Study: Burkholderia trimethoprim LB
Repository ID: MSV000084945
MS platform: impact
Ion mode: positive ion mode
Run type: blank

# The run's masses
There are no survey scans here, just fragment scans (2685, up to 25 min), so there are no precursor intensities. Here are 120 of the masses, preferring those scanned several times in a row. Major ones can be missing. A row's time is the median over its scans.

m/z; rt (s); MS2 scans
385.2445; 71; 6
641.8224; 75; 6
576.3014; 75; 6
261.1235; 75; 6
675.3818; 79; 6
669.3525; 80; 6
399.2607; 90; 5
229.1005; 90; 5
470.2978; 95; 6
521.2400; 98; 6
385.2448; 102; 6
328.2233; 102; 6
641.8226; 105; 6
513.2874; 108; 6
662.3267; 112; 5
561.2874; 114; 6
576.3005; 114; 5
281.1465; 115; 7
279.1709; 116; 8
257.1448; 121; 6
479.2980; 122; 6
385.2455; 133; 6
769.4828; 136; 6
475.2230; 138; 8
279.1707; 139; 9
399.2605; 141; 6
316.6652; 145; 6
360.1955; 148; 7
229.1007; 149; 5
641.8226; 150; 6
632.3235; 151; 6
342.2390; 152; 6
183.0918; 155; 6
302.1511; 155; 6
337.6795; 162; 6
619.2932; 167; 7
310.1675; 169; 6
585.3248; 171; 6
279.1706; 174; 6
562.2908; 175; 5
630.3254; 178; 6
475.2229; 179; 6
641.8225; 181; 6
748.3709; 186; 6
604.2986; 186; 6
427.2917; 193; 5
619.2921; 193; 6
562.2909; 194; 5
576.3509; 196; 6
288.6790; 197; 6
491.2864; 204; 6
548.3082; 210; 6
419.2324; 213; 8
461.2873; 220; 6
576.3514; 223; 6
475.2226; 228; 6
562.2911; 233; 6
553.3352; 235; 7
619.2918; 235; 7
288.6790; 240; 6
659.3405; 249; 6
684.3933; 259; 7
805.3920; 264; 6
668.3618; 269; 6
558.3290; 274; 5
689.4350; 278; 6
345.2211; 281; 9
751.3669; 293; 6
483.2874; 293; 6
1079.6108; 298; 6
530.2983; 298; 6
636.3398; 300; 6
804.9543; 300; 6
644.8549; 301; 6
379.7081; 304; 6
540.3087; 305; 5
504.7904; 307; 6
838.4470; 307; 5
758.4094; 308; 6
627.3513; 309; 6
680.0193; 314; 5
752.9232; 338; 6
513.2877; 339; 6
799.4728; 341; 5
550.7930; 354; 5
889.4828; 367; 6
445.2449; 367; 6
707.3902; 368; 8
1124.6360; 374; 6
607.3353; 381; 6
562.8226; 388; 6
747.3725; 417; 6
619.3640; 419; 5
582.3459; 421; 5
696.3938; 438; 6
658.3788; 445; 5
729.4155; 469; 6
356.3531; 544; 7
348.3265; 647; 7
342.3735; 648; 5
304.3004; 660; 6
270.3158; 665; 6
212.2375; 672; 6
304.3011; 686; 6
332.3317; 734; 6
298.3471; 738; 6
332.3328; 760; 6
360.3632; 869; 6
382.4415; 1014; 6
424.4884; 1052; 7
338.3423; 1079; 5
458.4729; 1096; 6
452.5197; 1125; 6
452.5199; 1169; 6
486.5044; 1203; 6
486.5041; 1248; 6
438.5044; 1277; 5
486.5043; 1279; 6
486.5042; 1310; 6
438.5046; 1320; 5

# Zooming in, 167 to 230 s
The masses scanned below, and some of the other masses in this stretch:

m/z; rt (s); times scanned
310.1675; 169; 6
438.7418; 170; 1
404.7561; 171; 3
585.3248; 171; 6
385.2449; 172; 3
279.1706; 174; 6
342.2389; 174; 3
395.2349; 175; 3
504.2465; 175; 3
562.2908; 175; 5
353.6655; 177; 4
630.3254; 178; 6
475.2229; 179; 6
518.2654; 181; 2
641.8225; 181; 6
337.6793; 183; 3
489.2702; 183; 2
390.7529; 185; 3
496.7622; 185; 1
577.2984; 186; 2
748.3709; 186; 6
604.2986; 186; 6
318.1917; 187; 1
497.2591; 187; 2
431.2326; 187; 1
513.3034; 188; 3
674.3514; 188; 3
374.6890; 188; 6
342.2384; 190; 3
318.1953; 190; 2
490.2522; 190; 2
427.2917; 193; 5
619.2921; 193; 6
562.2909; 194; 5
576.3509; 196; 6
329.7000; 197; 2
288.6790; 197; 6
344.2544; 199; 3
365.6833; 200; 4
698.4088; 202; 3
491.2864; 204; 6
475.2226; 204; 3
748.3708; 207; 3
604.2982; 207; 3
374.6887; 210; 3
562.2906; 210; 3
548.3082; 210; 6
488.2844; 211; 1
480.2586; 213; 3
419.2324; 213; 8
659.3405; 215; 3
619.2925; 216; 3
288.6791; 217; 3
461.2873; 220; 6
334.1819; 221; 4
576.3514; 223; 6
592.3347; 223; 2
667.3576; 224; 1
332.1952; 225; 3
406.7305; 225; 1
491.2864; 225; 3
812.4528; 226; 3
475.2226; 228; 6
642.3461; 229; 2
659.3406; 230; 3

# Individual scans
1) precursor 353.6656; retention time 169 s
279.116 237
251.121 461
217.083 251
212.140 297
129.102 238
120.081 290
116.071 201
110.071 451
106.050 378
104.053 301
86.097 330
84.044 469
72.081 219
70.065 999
Low-mass fragments fit 129.102 C6H13N2O+, 116.071 C5H10NO2+, 110.071 C5H8N3+, 106.050 C3H8NO3+, 86.097 C5H12N+, 84.044 C4H6NO+, 72.081 C4H10N+, 70.065 C4H8N+. Commonly read as 110.071 (histidine immonium), 86.097 (leucine or isoleucine immonium), 84.044 (glutamate or glutamine fragment), though other structures fit. Formula: undetermined. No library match.

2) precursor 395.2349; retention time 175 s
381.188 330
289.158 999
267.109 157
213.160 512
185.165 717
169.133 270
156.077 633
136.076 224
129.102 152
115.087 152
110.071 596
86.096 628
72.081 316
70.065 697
Low-mass fragments fit 169.133 C9H17N2O+, 156.077 C6H10N3O2+, 136.076 C8H10NO+, 129.102 C6H13N2O+, 115.087 C5H11N2O+, 110.071 C5H8N3+, 86.096 C5H12N+, 72.081 C4H10N+, 70.065 C4H8N+. Commonly read as 136.076 (tyrosine immonium), 110.071 (histidine immonium), 86.096 (leucine or isoleucine immonium), though other structures fit. Formula: undetermined. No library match.

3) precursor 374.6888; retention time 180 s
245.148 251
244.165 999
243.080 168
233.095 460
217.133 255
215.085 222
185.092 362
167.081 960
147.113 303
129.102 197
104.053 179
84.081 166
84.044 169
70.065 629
Low-mass fragments fit 167.081 C8H11N2O2+, 147.113 C6H15N2O2+, 129.102 C6H13N2O+, 84.081 C5H10N+, 84.044 C4H6NO+, 70.065 C4H8N+. Commonly read as 84.081 (lysine or pipecolate immonium), 84.044 (glutamate or glutamine fragment), 70.065 (proline immonium), though other structures fit. Formula: undetermined. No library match.

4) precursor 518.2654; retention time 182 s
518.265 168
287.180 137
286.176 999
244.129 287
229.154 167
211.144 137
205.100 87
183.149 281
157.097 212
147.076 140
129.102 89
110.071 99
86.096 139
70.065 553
C22H40N5O7S+; most likely C22H39N5O7S as [M+H]+. No structure assigned. Estimated probability 0.96. Class: Polypeptides.
Annotated peaks: 70.065 = C4H8N+; 86.096 = C5H12N+; 110.071 = C5H8N3+; 129.102 = C6H13N2O+; 147.076 = C5H11N2O3+; 157.097 = C7H13N2O2+; 205.100 = C8H17N2O2S+; 211.144 = C11H19N2O2+; 229.154 = C11H21N2O3+; 244.129 = C10H18N3O4+; 286.176 = C13H24N3O4+; 518.265 = C22H40N5O7S+ precursor

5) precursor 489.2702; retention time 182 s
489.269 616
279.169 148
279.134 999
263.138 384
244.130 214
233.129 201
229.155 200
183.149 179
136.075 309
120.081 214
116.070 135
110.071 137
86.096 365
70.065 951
Tentatively CC(C)CC(N)C(=O)N1CCCC1C(=O)NC(Cc1ccc(O)cc1)C(=O)N1CCCC1C(=O)O or a related isomer (C25H36N4O6, [M+H]+). Estimated probability 0.51. Class: Polypeptides.
Annotated peaks: 70.065 = C4H8N+; 86.096 = C5H12N+; 110.071 = C5H8N3+; 116.070 = C5H10NO2+; 136.075 = C8H10NO+; 229.155 = C11H21N2O3+; 233.129 = C13H17N2O2+; 244.130 = C10H18N3O4+; 263.138 = C14H19N2O3+; 279.134 = C14H19N2O4+; 279.169 = C15H23N2O3+; 489.269 = C25H37N4O6+ precursor
Candidates for C25H36N4O6 [M+H]+, with the chance of each: CC(C)CC(N)C(=O)N1CCCC1C(=O)NC(Cc1ccc(O)cc1)C(=O)N1CCCC1C(=O)O, p=12%; CCC(C)C(N)C(=O)N1CCCC1C(=O)NC(Cc1ccc(O)cc1)C(=O)N1CCCC1C(=O)O (in silico), p=4%; not listed, p=84%

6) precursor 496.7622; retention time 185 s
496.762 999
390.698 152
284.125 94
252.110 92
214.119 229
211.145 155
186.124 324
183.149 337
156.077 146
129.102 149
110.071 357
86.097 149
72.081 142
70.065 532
Low-mass fragments fit 110.071 C5H8N3+, 86.097 C5H12N+, 72.081 C4H10N+, 70.065 C4H8N+. Commonly read as 110.071 (histidine immonium), 86.097 (leucine or isoleucine immonium), 70.065 (proline immonium), though other structures fit. Formula: undetermined. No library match.

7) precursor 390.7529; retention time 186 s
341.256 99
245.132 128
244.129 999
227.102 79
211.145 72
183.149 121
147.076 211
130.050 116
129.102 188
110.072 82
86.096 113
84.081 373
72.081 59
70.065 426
Low-mass fragments fit 147.076 C5H11N2O3+, 130.050 C5H8NO3+, 129.102 C6H13N2O+, 86.096 C5H12N+, 84.081 C5H10N+, 72.081 C4H10N+, 70.065 C4H8N+. Commonly read as 84.081 (lysine or pipecolate immonium), 70.065 (proline immonium), though other structures fit. Formula: undetermined. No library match.

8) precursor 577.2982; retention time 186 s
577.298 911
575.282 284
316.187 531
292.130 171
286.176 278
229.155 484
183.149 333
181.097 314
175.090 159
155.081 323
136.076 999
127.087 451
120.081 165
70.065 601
C27H41N6O8+; most likely C27H40N6O8 as [M+H]+. No structure assigned. Estimated probability 0.94.
Annotated peaks: 70.065 = C4H8N+; 127.087 = C6H11N2O+; 136.076 = C8H10NO+; 155.081 = C7H11N2O2+; 181.097 = C9H13N2O2+; 229.155 = C11H21N2O3+; 286.176 = C13H24N3O4+; 292.130 = C14H18N3O4+; 316.187 = C14H26N3O5+; 577.298 = C27H41N6O8+ precursor

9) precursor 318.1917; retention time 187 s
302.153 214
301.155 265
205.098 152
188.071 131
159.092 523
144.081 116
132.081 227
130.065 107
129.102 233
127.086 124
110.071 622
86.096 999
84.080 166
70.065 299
Tentative composition C15H28NO6+. The call may need more than this one scan. Much of the strong signal is not assigned to this ion.

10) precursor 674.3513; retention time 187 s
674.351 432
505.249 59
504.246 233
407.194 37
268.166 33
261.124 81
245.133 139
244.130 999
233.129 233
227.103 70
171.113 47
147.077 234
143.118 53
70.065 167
Tentatively CC(N)C(=O)NC(C(=O)N1CCCC1C(=O)NC(Cc1ccc(O)cc1)C(=O)N1CCCC1C(=O)NC(CCC(N)=O)C(=O)O)C(C)C or a related isomer (C32H47N7O9, [M+H]+). Estimated probability 0.51.
Annotated peaks: 70.065 = C4H8N+; 143.118 = C7H15N2O+; 147.077 = C5H11N2O3+; 171.113 = C8H15N2O2+; 233.129 = C13H17N2O2+; 261.124 = C14H17N2O3+; 504.246 = C24H34N5O7+ loss of C8H14N2O2; 674.351 = C32H48N7O9+ precursor

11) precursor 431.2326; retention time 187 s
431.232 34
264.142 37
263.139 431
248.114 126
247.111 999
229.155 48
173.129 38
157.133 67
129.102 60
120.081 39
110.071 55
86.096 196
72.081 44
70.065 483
C19H35N4O5S+; most likely C19H34N4O5S as [M+H]+. No structure assigned. Estimated probability 0.95. Class: Polypeptides.
Annotated peaks: 70.065 = C4H8N+; 72.081 = C4H10N+; 86.096 = C5H12N+; 110.071 = C5H8N3+; 129.102 = C6H13N2O+; 157.133 = C8H17N2O+; 229.155 = C11H21N2O3+; 247.111 = C10H19N2O3S+ loss of C9H16N2O2; 263.139 = C14H19N2O3+; 431.232 = C19H35N4O5S+ precursor
Candidates for C19H34N4O5S [M+H]+, with the chance of each: CCC(C)C(NC(=O)C(C)N)C(=O)N1CCCC1C(=O)NC(CCSC)C(=O)O, p=16%; CSCCC(NC(=O)C1CCCN1C(=O)C(CC(C)C)NC(=O)C(C)N)C(=O)O, p=7%; not listed, p=77%

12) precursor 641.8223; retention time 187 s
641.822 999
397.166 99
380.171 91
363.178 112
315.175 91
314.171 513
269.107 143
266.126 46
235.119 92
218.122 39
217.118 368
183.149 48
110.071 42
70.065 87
Low-mass fragments fit 110.071 C5H8N3+, 70.065 C4H8N+. Commonly read as 70.065 (proline immonium), though other structures fit. Formula: undetermined. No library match.

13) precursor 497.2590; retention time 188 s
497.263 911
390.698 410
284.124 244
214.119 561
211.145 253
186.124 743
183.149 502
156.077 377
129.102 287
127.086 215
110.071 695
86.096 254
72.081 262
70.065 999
Low-mass fragments fit 129.102 C6H13N2O+, 127.086 C6H11N2O+, 110.071 C5H8N3+, 86.096 C5H12N+, 72.081 C4H10N+, 70.065 C4H8N+. Commonly read as 110.071 (histidine immonium), 86.096 (leucine or isoleucine immonium), 70.065 (proline immonium), though other structures fit. Formula: undetermined. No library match.

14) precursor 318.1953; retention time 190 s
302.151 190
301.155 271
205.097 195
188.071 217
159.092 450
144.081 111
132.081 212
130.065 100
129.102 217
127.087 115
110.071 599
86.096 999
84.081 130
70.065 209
Low-mass fragments fit 159.092 C10H11N2+, 144.081 C10H10N+, 132.081 C9H10N+, 130.065 C9H8N+, 129.102 C6H13N2O+, 127.087 C6H11N2O+, 110.071 C5H8N3+, 86.096 C5H12N+, 84.081 C5H10N+, 70.065 C4H8N+. Commonly read as 159.092 (tryptophan immonium), 110.071 (histidine immonium), 86.096 (leucine or isoleucine immonium), though other structures fit. Formula: undetermined. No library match.

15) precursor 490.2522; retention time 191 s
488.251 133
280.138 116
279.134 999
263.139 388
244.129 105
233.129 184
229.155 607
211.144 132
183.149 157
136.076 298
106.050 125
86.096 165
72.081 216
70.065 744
Tentative composition C28H33N4O4+. The selected precursor is its M+1 isotope peak. Estimated probability 0.78.

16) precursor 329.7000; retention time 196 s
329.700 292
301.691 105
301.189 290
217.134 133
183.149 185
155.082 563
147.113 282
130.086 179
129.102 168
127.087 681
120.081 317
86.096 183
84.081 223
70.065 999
Low-mass fragments fit 129.102 C6H13N2O+, 127.087 C6H11N2O+, 86.096 C5H12N+, 84.081 C5H10N+, 70.065 C4H8N+. Commonly read as 86.096 (leucine or isoleucine immonium), 84.081 (lysine or pipecolate immonium), 70.065 (proline immonium), though other structures fit. Formula: undetermined. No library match.

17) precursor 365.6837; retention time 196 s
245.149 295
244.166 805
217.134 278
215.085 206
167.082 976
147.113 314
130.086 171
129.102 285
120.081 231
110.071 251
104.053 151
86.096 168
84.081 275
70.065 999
Low-mass fragments fit 147.113 C6H15N2O2+, 130.086 C6H12NO2+, 129.102 C6H13N2O+, 110.071 C5H8N3+, 86.096 C5H12N+, 84.081 C5H10N+, 70.065 C4H8N+. Commonly read as 110.071 (histidine immonium), 86.096 (leucine or isoleucine immonium), 84.081 (lysine or pipecolate immonium), though other structures fit. Formula: undetermined. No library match.

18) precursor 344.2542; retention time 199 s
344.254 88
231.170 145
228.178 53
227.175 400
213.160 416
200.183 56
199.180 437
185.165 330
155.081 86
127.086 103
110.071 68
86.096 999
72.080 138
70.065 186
Tentatively Leu-Ile-Val, CCC(C)C(NC(=O)C(N)CC(C)C)C(=O)NC(C(=O)O)C(C)C or a related isomer (C17H33N3O4, [M+H]+). Estimated probability 0.51.
Annotated peaks: 70.065 = C4H8N+; 72.080 = C4H10N+; 86.096 = C5H12N+; 110.071 = C5H8N3+; 127.086 = C6H11N2O+; 155.081 = C7H11N2O2+ loss of C10H23NO2; 185.165 = C10H21N2O+ loss of C7H13NO3; 199.180 = C11H23N2O+ loss of C6H11NO3; 213.160 = C11H21N2O2+ loss of C6H13NO2; 227.175 = C12H23N2O2+ loss of C5H11NO2; 231.170 = C11H23N2O3+ loss of C6H11NO; 344.254 = C17H34N3O4+ precursor

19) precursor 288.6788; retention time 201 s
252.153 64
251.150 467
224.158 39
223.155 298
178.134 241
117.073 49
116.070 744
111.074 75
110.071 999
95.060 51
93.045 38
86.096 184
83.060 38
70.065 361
Low-mass fragments fit 86.096 C5H12N+, 70.065 C4H8N+. Commonly read as 86.096 (leucine or isoleucine immonium), 70.065 (proline immonium), though other structures fit. Formula: undetermined. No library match.

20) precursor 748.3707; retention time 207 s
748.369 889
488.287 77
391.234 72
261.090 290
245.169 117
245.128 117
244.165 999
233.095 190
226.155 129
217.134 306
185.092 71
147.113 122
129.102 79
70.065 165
C35H54N7O9S+; most likely C35H53N7O9S as [M+H]+. No structure assigned. Estimated probability 0.96. Class: Polypeptides.
Annotated peaks: 70.065 = C4H8N+; 129.102 = C6H13N2O+; 147.113 = C6H15N2O2+; 185.092 = C8H13N2O3+; 217.134 = C13H17N2O+; 226.155 = C11H20N3O2+; 244.165 = C11H22N3O3+; 245.128 = C14H17N2O2+; 391.234 = C20H31N4O4+; 748.369 = C35H54N7O9S+ precursor
Candidates for C35H53N7O9S [M+H]+, with the chance of each: CSCCC(NC(=O)C(N)CCC(=O)O)C(=O)N1CCCC1C(=O)NC(Cc1ccccc1)C(=O)N1CCCC1C(=O)NC(CCCCN)C(=O)O, p=59%; not listed, p=41%

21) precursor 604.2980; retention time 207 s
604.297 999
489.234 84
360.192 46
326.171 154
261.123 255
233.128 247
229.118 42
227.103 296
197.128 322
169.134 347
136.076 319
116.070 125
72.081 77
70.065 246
Likely beta-casochemotide-1, CC(C)C(NC(=O)C1CCCN1C(=O)C(N)Cc1ccc(O)cc1)C(=O)NC(CCC(=O)O)C(=O)N1CCCC1C(=O)O or a close isomer (C29H41N5O9, [M+H]+). Estimated probability 0.77. Class: Polypeptides.
Annotated peaks: 70.065 = C4H8N+; 72.081 = C4H10N+; 116.070 = C5H10NO2+; 136.076 = C8H10NO+; 169.134 = C9H17N2O+; 197.128 = C10H17N2O2+; 227.103 = C10H15N2O4+; 229.118 = C10H17N2O4+; 233.128 = C13H17N2O2+; 261.123 = C14H17N2O3+; 326.171 = C15H24N3O5+; 360.192 = C19H26N3O4+; 489.234 = C24H33N4O7+ loss of C5H9NO2; 604.297 = C29H42N5O9+ precursor

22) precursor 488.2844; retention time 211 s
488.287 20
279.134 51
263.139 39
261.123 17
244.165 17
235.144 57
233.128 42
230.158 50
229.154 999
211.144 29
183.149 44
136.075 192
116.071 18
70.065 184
Low-mass fragments fit 136.075 C8H10NO+, 70.065 C4H8N+. Commonly read as 136.075 (tyrosine immonium), 70.065 (proline immonium), though other structures fit. Formula: undetermined. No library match.

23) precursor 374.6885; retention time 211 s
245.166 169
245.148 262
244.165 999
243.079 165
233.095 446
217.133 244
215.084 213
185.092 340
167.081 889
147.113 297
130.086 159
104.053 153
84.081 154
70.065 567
Low-mass fragments fit 167.081 C8H11N2O2+, 147.113 C6H15N2O2+, 130.086 C6H12NO2+, 84.081 C5H10N+, 70.065 C4H8N+. Commonly read as 84.081 (lysine or pipecolate immonium), 70.065 (proline immonium), though other structures fit. Formula: undetermined. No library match.

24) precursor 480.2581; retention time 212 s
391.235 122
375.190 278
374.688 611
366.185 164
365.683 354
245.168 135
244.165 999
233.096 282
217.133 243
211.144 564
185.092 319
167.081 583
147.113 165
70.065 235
Low-mass fragments fit 167.081 C8H11N2O2+, 147.113 C6H15N2O2+, 70.065 C4H8N+. Commonly read as 70.065 (proline immonium), though other structures fit. Formula: undetermined. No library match.

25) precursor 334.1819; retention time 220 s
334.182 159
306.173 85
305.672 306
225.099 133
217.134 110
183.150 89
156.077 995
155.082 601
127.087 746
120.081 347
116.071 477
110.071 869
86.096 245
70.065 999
Low-mass fragments fit 127.087 C6H11N2O+, 116.071 C5H10NO2+, 110.071 C5H8N3+, 86.096 C5H12N+, 70.065 C4H8N+. Commonly read as 110.071 (histidine immonium), 86.096 (leucine or isoleucine immonium), 70.065 (proline immonium), though other structures fit. Formula: undetermined. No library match.

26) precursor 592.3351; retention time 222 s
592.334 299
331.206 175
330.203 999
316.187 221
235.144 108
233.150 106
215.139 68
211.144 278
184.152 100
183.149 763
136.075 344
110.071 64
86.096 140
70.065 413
C29H46N5O8+; most likely C29H45N5O8 as [M+H]+. No structure assigned. Estimated probability 1.00.
Annotated peaks: 70.065 = C4H8N+; 86.096 = C5H12N+; 110.071 = C5H8N3+; 136.075 = C8H10NO+; 211.144 = C11H19N2O2+; 215.139 = C10H19N2O3+; 233.150 = C10H21N2O4+; 235.144 = C13H19N2O2+; 316.187 = C14H26N3O5+; 330.203 = C15H28N3O5+; 592.334 = C29H46N5O8+ precursor

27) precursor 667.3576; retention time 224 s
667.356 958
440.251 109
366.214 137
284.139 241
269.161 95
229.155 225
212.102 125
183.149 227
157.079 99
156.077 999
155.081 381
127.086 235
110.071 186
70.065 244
C33H47N8O7+; most likely C33H46N8O7 as [M+H]+. No structure assigned. Estimated probability 0.97. Class: Polypeptides.
Annotated peaks: 70.065 = C4H8N+; 110.071 = C5H8N3+; 127.086 = C6H11N2O+; 155.081 = C7H11N2O2+; 156.077 = C6H10N3O2+; 212.102 = C9H14N3O3+; 229.155 = C11H21N2O3+; 269.161 = C12H21N4O3+; 284.139 = C16H18N3O2+; 366.214 = C17H28N5O4+; 440.251 = C20H34N5O6+; 667.356 = C33H47N8O7+ precursor

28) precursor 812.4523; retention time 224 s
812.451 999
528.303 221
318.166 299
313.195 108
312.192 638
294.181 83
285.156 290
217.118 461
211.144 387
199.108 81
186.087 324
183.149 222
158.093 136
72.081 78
C36H62N9O12+; most likely C36H61N9O12 as [M+H]+. No structure assigned. Estimated probability 0.82. Class: Polypeptides.
Annotated peaks: 72.081 = C4H10N+; 158.093 = C6H12N3O2+; 186.087 = C7H12N3O3+; 199.108 = C9H15N2O3+; 211.144 = C11H19N2O2+; 217.118 = C9H17N2O4+; 285.156 = C12H21N4O4+; 294.181 = C15H24N3O3+; 812.451 = C36H62N9O12+ precursor

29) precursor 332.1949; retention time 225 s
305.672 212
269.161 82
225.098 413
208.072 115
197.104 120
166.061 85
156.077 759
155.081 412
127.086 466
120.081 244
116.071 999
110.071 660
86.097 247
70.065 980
Low-mass fragments fit 156.077 C6H10N3O2+, 155.081 C7H11N2O2+, 127.086 C6H11N2O+, 116.071 C5H10NO2+, 110.071 C5H8N3+, 86.097 C5H12N+, 70.065 C4H8N+. Commonly read as 110.071 (histidine immonium), 86.097 (leucine or isoleucine immonium), 70.065 (proline immonium), though other structures fit. Formula: undetermined. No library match.

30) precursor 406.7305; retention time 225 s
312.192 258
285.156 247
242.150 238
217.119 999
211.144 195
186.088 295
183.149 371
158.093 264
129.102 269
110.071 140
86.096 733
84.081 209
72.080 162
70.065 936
Low-mass fragments fit 129.102 C6H13N2O+, 110.071 C5H8N3+, 86.096 C5H12N+, 84.081 C5H10N+, 72.080 C4H10N+, 70.065 C4H8N+. Commonly read as 86.096 (leucine or isoleucine immonium), 84.081 (lysine or pipecolate immonium), 70.065 (proline immonium), though other structures fit. Formula: undetermined. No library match.

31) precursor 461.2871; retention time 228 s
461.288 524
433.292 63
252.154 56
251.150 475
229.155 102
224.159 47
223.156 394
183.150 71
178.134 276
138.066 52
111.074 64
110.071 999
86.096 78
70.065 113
Tentative composition C23H37N6O4+. Another ion of the same compound would help confirm this. Estimated probability 0.69.
Annotated peaks: 70.065 = C4H8N+; 86.096 = C5H12N+; 110.071 = C5H8N3+; 138.066 = C6H8N3O+; 178.134 = C10H16N3+; 223.156 = C11H19N4O+; 229.155 = C11H21N2O3+; 251.150 = C12H19N4O2+; 433.292 = C22H37N6O3+ loss of CO; 461.288 = C23H37N6O4+ precursor

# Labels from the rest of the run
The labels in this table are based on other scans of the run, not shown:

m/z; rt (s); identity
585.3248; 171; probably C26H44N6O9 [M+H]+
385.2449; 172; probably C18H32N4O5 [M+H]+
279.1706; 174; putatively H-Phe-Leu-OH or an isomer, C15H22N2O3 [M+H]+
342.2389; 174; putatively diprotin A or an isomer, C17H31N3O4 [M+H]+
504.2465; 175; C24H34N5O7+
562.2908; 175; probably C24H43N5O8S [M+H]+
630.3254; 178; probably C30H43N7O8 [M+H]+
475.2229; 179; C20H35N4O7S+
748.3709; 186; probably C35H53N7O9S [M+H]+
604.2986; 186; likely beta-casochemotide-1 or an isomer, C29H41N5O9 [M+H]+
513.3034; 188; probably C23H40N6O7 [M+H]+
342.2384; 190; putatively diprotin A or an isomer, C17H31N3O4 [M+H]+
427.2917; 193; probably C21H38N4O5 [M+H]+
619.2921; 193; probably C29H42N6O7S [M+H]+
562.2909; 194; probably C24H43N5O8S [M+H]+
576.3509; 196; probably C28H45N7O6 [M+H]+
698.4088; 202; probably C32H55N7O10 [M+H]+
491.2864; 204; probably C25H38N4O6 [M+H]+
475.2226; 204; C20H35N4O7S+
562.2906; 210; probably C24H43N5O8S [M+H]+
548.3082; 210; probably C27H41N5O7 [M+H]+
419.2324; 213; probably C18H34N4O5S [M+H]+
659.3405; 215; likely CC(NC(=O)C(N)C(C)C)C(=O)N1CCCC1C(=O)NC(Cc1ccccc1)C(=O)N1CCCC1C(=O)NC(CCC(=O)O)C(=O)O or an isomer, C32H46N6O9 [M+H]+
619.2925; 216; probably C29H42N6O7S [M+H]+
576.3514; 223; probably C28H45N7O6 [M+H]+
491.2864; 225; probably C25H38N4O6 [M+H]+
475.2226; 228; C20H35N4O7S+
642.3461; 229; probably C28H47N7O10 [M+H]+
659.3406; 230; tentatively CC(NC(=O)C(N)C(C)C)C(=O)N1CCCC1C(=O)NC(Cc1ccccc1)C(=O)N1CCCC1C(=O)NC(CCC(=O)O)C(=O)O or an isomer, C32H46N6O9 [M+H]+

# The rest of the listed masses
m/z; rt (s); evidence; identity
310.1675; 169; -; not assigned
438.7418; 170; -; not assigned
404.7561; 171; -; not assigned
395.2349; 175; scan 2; not assigned
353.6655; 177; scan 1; not assigned
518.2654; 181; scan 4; probably C22H39N5O7S [M+H]+
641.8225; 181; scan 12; not assigned
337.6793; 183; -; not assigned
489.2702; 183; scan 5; tentatively CC(C)CC(N)C(=O)N1CCCC1C(=O)NC(Cc1ccc(O)cc1)C(=O)N1CCCC1C(=O)O or an isomer, C25H36N4O6 [M+H]+
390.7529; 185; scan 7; not assigned
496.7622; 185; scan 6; not assigned
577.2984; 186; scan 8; probably C27H40N6O8 [M+H]+
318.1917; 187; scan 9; tentatively C15H28NO6+ (the spectrum may be mixed)
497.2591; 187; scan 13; not assigned
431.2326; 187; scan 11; probably C19H34N4O5S [M+H]+
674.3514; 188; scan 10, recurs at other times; tentatively CC(N)C(=O)NC(C(=O)N1CCCC1C(=O)NC(Cc1ccc(O)cc1)C(=O)N1CCCC1C(=O)NC(CCC(N)=O)C(=O)O)C(C)C or an isomer, C32H47N7O9 [M+H]+ (perhaps background, or a peak's tail)
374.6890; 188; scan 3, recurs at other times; not assigned (perhaps background, or a peak's tail)
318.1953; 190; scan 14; not assigned
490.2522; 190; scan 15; perhaps an isotope peak of C28H33N4O4+
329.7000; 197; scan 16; not assigned
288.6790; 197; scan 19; not assigned
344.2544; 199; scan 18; tentatively Leu-Ile-Val or an isomer, C17H33N3O4 [M+H]+
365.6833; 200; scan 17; not assigned
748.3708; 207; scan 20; probably C35H53N7O9S [M+H]+
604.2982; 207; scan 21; likely beta-casochemotide-1 or an isomer, C29H41N5O9 [M+H]+
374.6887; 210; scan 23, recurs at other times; not assigned (perhaps background, or a peak's tail)
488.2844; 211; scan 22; not assigned
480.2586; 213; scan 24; not assigned
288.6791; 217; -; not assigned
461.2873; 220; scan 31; tentatively C23H37N6O4+
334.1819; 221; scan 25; not assigned
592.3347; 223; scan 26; probably C29H45N5O8 [M+H]+
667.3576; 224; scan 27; probably C33H46N8O7 [M+H]+
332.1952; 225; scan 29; not assigned
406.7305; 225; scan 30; not assigned
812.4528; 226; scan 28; probably C36H61N9O12 [M+H]+